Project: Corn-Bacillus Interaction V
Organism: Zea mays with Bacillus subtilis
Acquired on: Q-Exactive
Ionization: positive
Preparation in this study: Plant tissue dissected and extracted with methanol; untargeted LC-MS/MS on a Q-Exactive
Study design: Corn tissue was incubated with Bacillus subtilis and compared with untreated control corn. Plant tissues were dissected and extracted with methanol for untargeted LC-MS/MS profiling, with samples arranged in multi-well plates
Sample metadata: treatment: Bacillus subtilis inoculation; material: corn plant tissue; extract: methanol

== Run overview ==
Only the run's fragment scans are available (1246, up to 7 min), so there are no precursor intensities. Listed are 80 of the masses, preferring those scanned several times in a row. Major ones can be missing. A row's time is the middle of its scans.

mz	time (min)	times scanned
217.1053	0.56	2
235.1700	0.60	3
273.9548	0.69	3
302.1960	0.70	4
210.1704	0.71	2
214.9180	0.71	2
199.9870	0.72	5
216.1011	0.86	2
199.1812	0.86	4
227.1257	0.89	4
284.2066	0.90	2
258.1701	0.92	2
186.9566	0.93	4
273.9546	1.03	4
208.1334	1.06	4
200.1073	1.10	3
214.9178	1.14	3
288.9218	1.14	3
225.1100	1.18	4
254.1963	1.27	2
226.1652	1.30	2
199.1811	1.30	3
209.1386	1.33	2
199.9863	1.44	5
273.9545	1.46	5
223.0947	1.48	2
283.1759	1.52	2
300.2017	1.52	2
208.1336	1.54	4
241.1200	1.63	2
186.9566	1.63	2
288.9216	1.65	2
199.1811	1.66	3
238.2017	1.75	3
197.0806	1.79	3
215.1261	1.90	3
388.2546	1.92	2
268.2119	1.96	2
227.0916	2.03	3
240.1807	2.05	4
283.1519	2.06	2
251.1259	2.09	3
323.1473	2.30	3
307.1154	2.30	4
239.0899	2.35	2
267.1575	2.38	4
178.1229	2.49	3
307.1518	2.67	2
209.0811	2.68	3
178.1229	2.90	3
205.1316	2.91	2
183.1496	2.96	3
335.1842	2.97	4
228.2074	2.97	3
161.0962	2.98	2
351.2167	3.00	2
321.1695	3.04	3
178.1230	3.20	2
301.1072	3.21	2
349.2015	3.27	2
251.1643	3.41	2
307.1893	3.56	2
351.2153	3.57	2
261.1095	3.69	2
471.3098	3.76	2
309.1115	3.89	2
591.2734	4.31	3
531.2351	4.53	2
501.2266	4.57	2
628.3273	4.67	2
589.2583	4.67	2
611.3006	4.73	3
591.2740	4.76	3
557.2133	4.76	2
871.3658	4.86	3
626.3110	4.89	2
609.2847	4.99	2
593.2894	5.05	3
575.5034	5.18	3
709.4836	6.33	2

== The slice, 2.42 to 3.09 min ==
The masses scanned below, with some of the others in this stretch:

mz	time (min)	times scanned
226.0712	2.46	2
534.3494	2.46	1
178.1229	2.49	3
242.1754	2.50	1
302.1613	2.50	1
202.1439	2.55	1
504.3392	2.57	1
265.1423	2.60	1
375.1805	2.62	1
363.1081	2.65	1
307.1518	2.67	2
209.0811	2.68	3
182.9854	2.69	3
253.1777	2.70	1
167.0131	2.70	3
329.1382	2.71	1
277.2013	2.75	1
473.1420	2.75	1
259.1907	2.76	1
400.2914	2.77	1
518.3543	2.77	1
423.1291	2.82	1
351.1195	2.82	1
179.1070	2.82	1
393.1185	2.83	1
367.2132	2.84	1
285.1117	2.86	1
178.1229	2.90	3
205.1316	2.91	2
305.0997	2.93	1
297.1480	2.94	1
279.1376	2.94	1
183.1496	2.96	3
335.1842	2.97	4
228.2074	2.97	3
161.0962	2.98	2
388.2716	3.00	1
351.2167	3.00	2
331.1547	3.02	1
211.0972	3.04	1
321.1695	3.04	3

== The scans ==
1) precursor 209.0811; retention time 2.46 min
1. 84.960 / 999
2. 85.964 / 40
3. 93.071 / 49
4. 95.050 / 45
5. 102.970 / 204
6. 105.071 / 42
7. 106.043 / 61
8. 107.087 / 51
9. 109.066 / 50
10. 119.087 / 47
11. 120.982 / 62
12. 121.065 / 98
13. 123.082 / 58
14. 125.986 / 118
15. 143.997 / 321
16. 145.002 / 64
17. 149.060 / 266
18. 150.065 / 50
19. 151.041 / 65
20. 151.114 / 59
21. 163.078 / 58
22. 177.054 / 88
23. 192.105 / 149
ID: Ion formula C11H13O4+; adduct and structure open. A better scan would help confirm this. Some main peaks are unassigned, so the spectrum may be mixed.

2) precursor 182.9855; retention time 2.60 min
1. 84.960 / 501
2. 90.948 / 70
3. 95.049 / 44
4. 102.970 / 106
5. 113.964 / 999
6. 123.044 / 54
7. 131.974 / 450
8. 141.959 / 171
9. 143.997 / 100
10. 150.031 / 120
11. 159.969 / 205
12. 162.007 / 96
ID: Reads as inorganic or metal-containing ion. (p = 0.80)

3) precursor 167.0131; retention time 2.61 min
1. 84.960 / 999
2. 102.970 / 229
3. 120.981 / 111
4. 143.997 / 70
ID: Reads as inorganic or metal-containing ion. (p = 0.80)

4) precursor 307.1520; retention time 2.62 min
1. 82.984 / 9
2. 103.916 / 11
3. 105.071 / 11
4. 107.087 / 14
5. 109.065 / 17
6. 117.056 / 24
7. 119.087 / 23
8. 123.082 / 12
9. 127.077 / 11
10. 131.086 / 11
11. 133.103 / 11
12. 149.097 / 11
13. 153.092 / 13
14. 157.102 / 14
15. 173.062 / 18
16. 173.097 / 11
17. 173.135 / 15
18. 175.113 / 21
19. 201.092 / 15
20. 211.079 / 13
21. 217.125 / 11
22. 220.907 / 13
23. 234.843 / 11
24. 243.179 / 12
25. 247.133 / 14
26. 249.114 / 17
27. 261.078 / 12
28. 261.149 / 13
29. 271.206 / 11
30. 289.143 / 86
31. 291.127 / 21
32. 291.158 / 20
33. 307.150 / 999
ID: Best ion formula, uncertain: C15H24NaO5+.

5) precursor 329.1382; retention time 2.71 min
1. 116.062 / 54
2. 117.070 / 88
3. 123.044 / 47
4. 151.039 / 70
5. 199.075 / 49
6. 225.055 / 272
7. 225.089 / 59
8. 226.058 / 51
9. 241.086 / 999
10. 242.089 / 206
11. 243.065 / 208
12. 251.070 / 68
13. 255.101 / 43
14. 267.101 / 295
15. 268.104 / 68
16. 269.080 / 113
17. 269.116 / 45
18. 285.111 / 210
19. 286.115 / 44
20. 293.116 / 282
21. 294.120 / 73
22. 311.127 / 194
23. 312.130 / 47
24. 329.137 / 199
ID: Ion formula C19H21O5+; adduct and structure open. (p = 0.98).
Annotated peaks: 117.070 = C9H9+ | 123.044 = C7H7O2+ | 151.039 = C8H7O3+ (loss of C11H14O2) | 199.075 = C13H11O2+ (loss of C6H10O3) | 225.055 = C14H9O3+ (loss of C5H12O2) | 241.086 = C15H13O3+ (loss of C4H8O2) | 243.065 = C14H11O4+ (loss of C5H10O) | 251.070 = C16H11O3+ | 255.101 = C16H15O3+ (loss of C3H6O2) | 267.101 = C17H15O3+ (loss of C2H6O2) | 269.080 = C16H13O4+ (loss of C3H8O) | 285.111 = C17H17O4+ (loss of C2H4O) | 293.116 = C19H17O3+ (loss of 2 H2O) | 311.127 = C19H19O4+ (loss of H2O) | 329.137 = C19H21O5+ precursor

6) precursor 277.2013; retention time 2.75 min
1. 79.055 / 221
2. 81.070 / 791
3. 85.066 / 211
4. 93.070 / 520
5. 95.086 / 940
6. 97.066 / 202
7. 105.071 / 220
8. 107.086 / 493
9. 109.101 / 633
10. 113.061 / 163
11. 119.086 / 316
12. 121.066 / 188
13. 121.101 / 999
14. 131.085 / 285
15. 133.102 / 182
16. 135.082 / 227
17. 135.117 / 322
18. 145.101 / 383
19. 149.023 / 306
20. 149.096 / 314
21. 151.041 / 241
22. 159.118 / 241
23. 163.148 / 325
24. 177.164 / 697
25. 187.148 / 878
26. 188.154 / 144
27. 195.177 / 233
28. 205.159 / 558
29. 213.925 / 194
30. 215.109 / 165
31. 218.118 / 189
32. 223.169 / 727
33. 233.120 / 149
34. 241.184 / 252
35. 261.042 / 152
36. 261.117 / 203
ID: Ion C14H29O5+, likely [M+H]+ of C14H28O5; structure open. (p = 0.96).
Annotated peaks: 79.055 = C6H7+ | 81.070 = C6H9+ | 85.066 = C5H9O+ (loss of C9H20O4) | 93.070 = C7H9+ | 95.086 = C7H11+ | 97.066 = C6H9O+ | 107.086 = C8H11+ | 109.101 = C8H13+ | 119.086 = C9H11+ | 121.101 = C9H13+ | 131.085 = C10H11+ | 135.117 = C10H15+ | 145.101 = C11H13+ | 149.096 = C10H13O+ | 163.148 = C12H19+ | 177.164 = C13H21+ | 187.148 = C14H19+ | 205.159 = C14H21O+ | 223.169 = C14H23O2+ (loss of 3 H2O)

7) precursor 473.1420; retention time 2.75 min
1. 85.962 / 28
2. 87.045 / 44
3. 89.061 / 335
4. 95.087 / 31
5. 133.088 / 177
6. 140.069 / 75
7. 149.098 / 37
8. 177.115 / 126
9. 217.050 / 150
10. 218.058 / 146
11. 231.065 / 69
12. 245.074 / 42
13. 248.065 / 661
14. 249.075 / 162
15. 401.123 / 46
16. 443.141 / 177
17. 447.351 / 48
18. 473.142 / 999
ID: Ion formula C22H26NaO10+; adduct and structure open. Another ion of the same compound would help confirm this. (p = 0.97).
Annotated peaks: 87.045 = C4H7O2+ | 89.061 = C4H9O2+ | 217.050 = C12H9O4+ | 218.058 = C12H10O4+• | 231.065 = C13H11O4+ | 248.065 = C11H13NaO5+• | 249.075 = C13H13O5+ | 401.123 = C21H21O8+ | 473.142 = C22H26NaO10+ precursor

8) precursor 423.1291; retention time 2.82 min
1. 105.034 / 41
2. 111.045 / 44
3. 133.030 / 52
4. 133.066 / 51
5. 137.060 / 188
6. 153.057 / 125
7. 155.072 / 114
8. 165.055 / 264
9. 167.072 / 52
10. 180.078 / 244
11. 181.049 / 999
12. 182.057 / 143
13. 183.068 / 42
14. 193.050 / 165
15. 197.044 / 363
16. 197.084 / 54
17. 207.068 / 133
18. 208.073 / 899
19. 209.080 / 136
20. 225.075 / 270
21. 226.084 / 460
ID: Ion C20H23O10+, likely [M+H]+ of C20H22O10; structure open. (p = 0.98).
Annotated peaks: 105.034 = C7H5O+ | 133.066 = C9H9O+ | 137.060 = C8H9O2+ | 165.055 = C9H9O3+ | 180.078 = C10H12O3+• | 181.049 = C9H9O4+ | 182.057 = C9H10O4+• | 193.050 = C10H9O4+ | 197.044 = C9H9O5+ | 208.073 = C11H12O4+• | 225.075 = C11H13O5+ (loss of C9H10O5) | 226.084 = C11H14O5+•
Possible structures for C20H22O10 [M+H]+ (probability): COc1cc(C(=O)C(CO)Oc2c(OC)cc(C(=O)O)cc2OC)cc(OC)c1O (0.47) | something else (0.53)

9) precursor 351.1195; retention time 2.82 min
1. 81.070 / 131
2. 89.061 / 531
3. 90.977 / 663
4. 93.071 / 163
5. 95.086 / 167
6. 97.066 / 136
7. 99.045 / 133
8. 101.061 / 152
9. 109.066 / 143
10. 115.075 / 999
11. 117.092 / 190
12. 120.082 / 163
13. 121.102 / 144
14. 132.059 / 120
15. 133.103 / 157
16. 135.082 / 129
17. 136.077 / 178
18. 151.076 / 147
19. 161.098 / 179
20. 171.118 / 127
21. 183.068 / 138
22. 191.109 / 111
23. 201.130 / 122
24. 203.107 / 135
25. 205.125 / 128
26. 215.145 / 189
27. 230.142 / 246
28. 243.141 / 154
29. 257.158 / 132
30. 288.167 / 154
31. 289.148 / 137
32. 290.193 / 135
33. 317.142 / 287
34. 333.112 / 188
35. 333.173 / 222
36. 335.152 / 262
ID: Fragments with one fitting formula: 115.075 C6H11O2+, 81.070 C6H9+.

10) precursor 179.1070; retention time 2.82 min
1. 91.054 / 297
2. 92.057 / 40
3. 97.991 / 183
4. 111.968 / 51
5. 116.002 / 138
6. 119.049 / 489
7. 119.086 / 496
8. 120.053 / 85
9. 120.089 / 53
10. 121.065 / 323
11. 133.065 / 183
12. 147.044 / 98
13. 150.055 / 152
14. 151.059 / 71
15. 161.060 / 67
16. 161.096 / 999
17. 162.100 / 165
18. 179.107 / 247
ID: Ion C11H15O2+, likely [M+H]+ of C11H14O2; structure open. (p = 0.93).
Annotated peaks: 91.054 = C7H7+ (loss of C4H8O2) | 119.049 = C8H7O+ (loss of C3H8O) | 119.086 = C9H11+ (loss of C2H4O2) | 121.065 = C8H9O+ (loss of C3H6O) | 133.065 = C9H9O+ (loss of C2H6O) | 161.096 = C11H13O+ (loss of H2O) | 179.107 = C11H15O2+ precursor

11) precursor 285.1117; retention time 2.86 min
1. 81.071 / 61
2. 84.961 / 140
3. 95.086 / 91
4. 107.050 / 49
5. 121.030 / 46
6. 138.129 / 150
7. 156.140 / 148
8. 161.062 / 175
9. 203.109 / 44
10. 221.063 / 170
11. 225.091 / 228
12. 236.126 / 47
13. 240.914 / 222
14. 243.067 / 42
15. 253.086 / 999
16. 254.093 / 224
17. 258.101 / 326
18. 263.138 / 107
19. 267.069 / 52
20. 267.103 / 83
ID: Precursor loses HCN to 258.101, CH4O to 253.086.

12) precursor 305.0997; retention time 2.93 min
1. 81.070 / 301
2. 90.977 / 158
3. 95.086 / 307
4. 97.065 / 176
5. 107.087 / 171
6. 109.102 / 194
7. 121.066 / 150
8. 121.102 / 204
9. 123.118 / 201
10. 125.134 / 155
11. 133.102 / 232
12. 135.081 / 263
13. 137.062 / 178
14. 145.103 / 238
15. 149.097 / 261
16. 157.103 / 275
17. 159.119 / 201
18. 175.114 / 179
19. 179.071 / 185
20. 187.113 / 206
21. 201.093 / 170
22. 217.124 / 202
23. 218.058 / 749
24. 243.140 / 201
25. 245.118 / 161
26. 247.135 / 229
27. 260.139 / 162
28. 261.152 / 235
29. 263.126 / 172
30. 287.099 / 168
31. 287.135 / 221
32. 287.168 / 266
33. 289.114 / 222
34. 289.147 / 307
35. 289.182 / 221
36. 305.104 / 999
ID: Fragments with one fitting formula: 109.102 C8H13+, 97.065 C6H9O+.

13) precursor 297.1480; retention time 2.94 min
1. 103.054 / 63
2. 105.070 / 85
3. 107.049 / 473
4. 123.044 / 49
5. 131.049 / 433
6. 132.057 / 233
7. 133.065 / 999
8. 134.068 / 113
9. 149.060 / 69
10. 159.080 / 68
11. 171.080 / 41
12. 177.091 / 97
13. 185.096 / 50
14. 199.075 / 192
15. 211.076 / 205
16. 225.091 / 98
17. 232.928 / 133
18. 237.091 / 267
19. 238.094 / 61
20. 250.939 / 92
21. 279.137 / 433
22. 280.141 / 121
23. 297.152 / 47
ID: Ion C19H21O3+, likely [M+H]+ of C19H20O3; structure open. (p = 0.95).
Annotated peaks: 103.054 = C8H7+ (loss of C11H14O3) | 105.070 = C8H9+ (loss of C11H12O3) | 107.049 = C7H7O+ (loss of C12H14O2) | 123.044 = C7H7O2+ (loss of C12H14O) | 131.049 = C9H7O+ (loss of C10H14O2) | 132.057 = C9H8O+• | 133.065 = C9H9O+ (loss of C10H12O2) | 149.060 = C9H9O2+ (loss of C10H12O) | 159.080 = C11H11O+ (loss of C8H10O2) | 171.080 = C12H11O+ (loss of C7H10O2) | 177.091 = C11H13O2+ (loss of C8H8O) | 185.096 = C13H13O+ (loss of C6H8O2) | 199.075 = C13H11O2+ (loss of C6H10O) | 211.076 = C14H11O2+ (loss of C5H10O) | 225.091 = C15H13O2+ (loss of C4H8O) | 237.091 = C16H13O2+ (loss of C3H8O) | 279.137 = C19H19O2+ (loss of H2O)
Possible structures for C19H20O3 [M+H]+ (probability): acerogenin C, O=C1CCCCc2ccc(O)c(c2)Oc2ccc(cc2)CC1 (0.09) | Acerogenin L, O=C1CCCCc2ccc(cc2)Oc2cc(ccc2O)CC1 (0.05) | something else (0.86)

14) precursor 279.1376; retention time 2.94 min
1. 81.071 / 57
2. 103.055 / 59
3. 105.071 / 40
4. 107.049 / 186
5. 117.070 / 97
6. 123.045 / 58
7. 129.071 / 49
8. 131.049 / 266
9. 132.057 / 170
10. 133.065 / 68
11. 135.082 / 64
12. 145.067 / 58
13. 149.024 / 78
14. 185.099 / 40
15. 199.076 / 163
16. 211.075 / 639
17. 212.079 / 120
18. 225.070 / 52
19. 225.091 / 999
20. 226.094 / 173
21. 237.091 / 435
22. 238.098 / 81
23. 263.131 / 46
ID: Elutes with scan 13, and together they fit one molecule, C19H20O3, as [M+H]+ there and [M+H-H2O]+ here. Going by this scan only: Candidate ion formulas, none certain: C19H19O2+ 0.53. Under C19H19O2+: assigned ions: 237.091 C16H13O2+, 225.091 C15H13O2+, 211.075 C14H11O2+, 199.076 C13H11O2+, 133.065 C9H9O+, 131.049 C9H7O+, 117.070 C9H9+, 107.049 C7H7O+, 103.055 C8H7+, 81.071 C6H9+. Precursor loses C3H6 to 237.091, C5H8 to 211.075.

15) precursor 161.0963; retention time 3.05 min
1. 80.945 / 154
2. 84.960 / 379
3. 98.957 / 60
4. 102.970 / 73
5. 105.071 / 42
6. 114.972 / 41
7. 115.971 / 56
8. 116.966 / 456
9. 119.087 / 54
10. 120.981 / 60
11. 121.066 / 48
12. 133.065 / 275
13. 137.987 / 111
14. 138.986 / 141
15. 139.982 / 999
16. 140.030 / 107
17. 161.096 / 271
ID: Best ion formula, uncertain: C11H13O+. May be an in-source fragment. Some main peaks are unassigned, so the spectrum may be mixed.

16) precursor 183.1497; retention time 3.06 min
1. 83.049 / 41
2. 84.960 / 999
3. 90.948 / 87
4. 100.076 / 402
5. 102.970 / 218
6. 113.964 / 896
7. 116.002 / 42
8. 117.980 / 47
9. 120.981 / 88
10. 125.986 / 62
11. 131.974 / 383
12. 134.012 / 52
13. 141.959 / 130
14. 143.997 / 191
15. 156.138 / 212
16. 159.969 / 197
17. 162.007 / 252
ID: Ion formula C10H19N2O+; adduct and structure open. A better scan would help confirm this. Some main peaks are unassigned, so the spectrum may be mixed.

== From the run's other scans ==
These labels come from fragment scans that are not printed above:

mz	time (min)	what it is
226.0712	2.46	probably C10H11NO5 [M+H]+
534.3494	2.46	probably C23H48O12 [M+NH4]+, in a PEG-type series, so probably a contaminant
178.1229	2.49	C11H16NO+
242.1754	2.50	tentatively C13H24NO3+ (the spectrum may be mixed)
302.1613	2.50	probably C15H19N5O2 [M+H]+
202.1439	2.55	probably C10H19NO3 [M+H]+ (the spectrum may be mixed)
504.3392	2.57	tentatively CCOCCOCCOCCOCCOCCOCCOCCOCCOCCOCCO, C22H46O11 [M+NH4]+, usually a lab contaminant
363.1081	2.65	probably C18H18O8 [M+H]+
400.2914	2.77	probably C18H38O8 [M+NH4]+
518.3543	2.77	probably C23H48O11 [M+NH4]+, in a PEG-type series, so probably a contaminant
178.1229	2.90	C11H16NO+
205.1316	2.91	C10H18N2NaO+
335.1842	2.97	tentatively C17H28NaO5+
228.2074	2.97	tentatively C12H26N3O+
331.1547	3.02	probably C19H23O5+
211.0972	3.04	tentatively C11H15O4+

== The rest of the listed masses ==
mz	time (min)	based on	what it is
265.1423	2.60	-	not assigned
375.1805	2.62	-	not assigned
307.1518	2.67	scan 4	tentatively C15H24NaO5+
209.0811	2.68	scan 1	probably C11H13O4+ (the spectrum may be mixed)
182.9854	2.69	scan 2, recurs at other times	probably an inorganic or metal-containing ion (perhaps background, or a peak's tail)
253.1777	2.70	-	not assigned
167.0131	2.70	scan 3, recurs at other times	probably an inorganic or metal-containing ion (perhaps background, or a peak's tail)
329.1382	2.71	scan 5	C19H21O5+
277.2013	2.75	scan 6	probably C14H28O5 [M+H]+
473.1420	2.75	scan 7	probably C22H26NaO10+
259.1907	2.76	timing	probably [M+H-H2O]+ of the molecule that gives 277.2013 (C14H28O5)
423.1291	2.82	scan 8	probably C20H22O10 [M+H]+
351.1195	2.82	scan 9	not assigned
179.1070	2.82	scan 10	probably C11H14O2 [M+H]+
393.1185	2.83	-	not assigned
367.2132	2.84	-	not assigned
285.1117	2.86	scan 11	not assigned
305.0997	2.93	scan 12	not assigned
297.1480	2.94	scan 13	probably C19H20O3 [M+H]+
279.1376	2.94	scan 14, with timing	probably [M+H-H2O]+ of the molecule that gives 297.1480 (C19H20O3)
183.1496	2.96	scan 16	probably C10H19N2O+ (the spectrum may be mixed)
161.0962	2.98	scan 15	tentatively C11H13O+ (the spectrum may be mixed)
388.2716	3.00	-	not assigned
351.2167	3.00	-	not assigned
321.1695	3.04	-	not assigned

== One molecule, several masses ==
- At 2.75 min, 2 masses probably come from one molecule, C14H28O5: 277.2013 [M+H]+ and 259.1907 [M+H-H2O]+.
- At 2.94 min, 2 masses probably come from one molecule, C19H20O3: 297.1480 [M+H]+ and 279.1376 [M+H-H2O]+.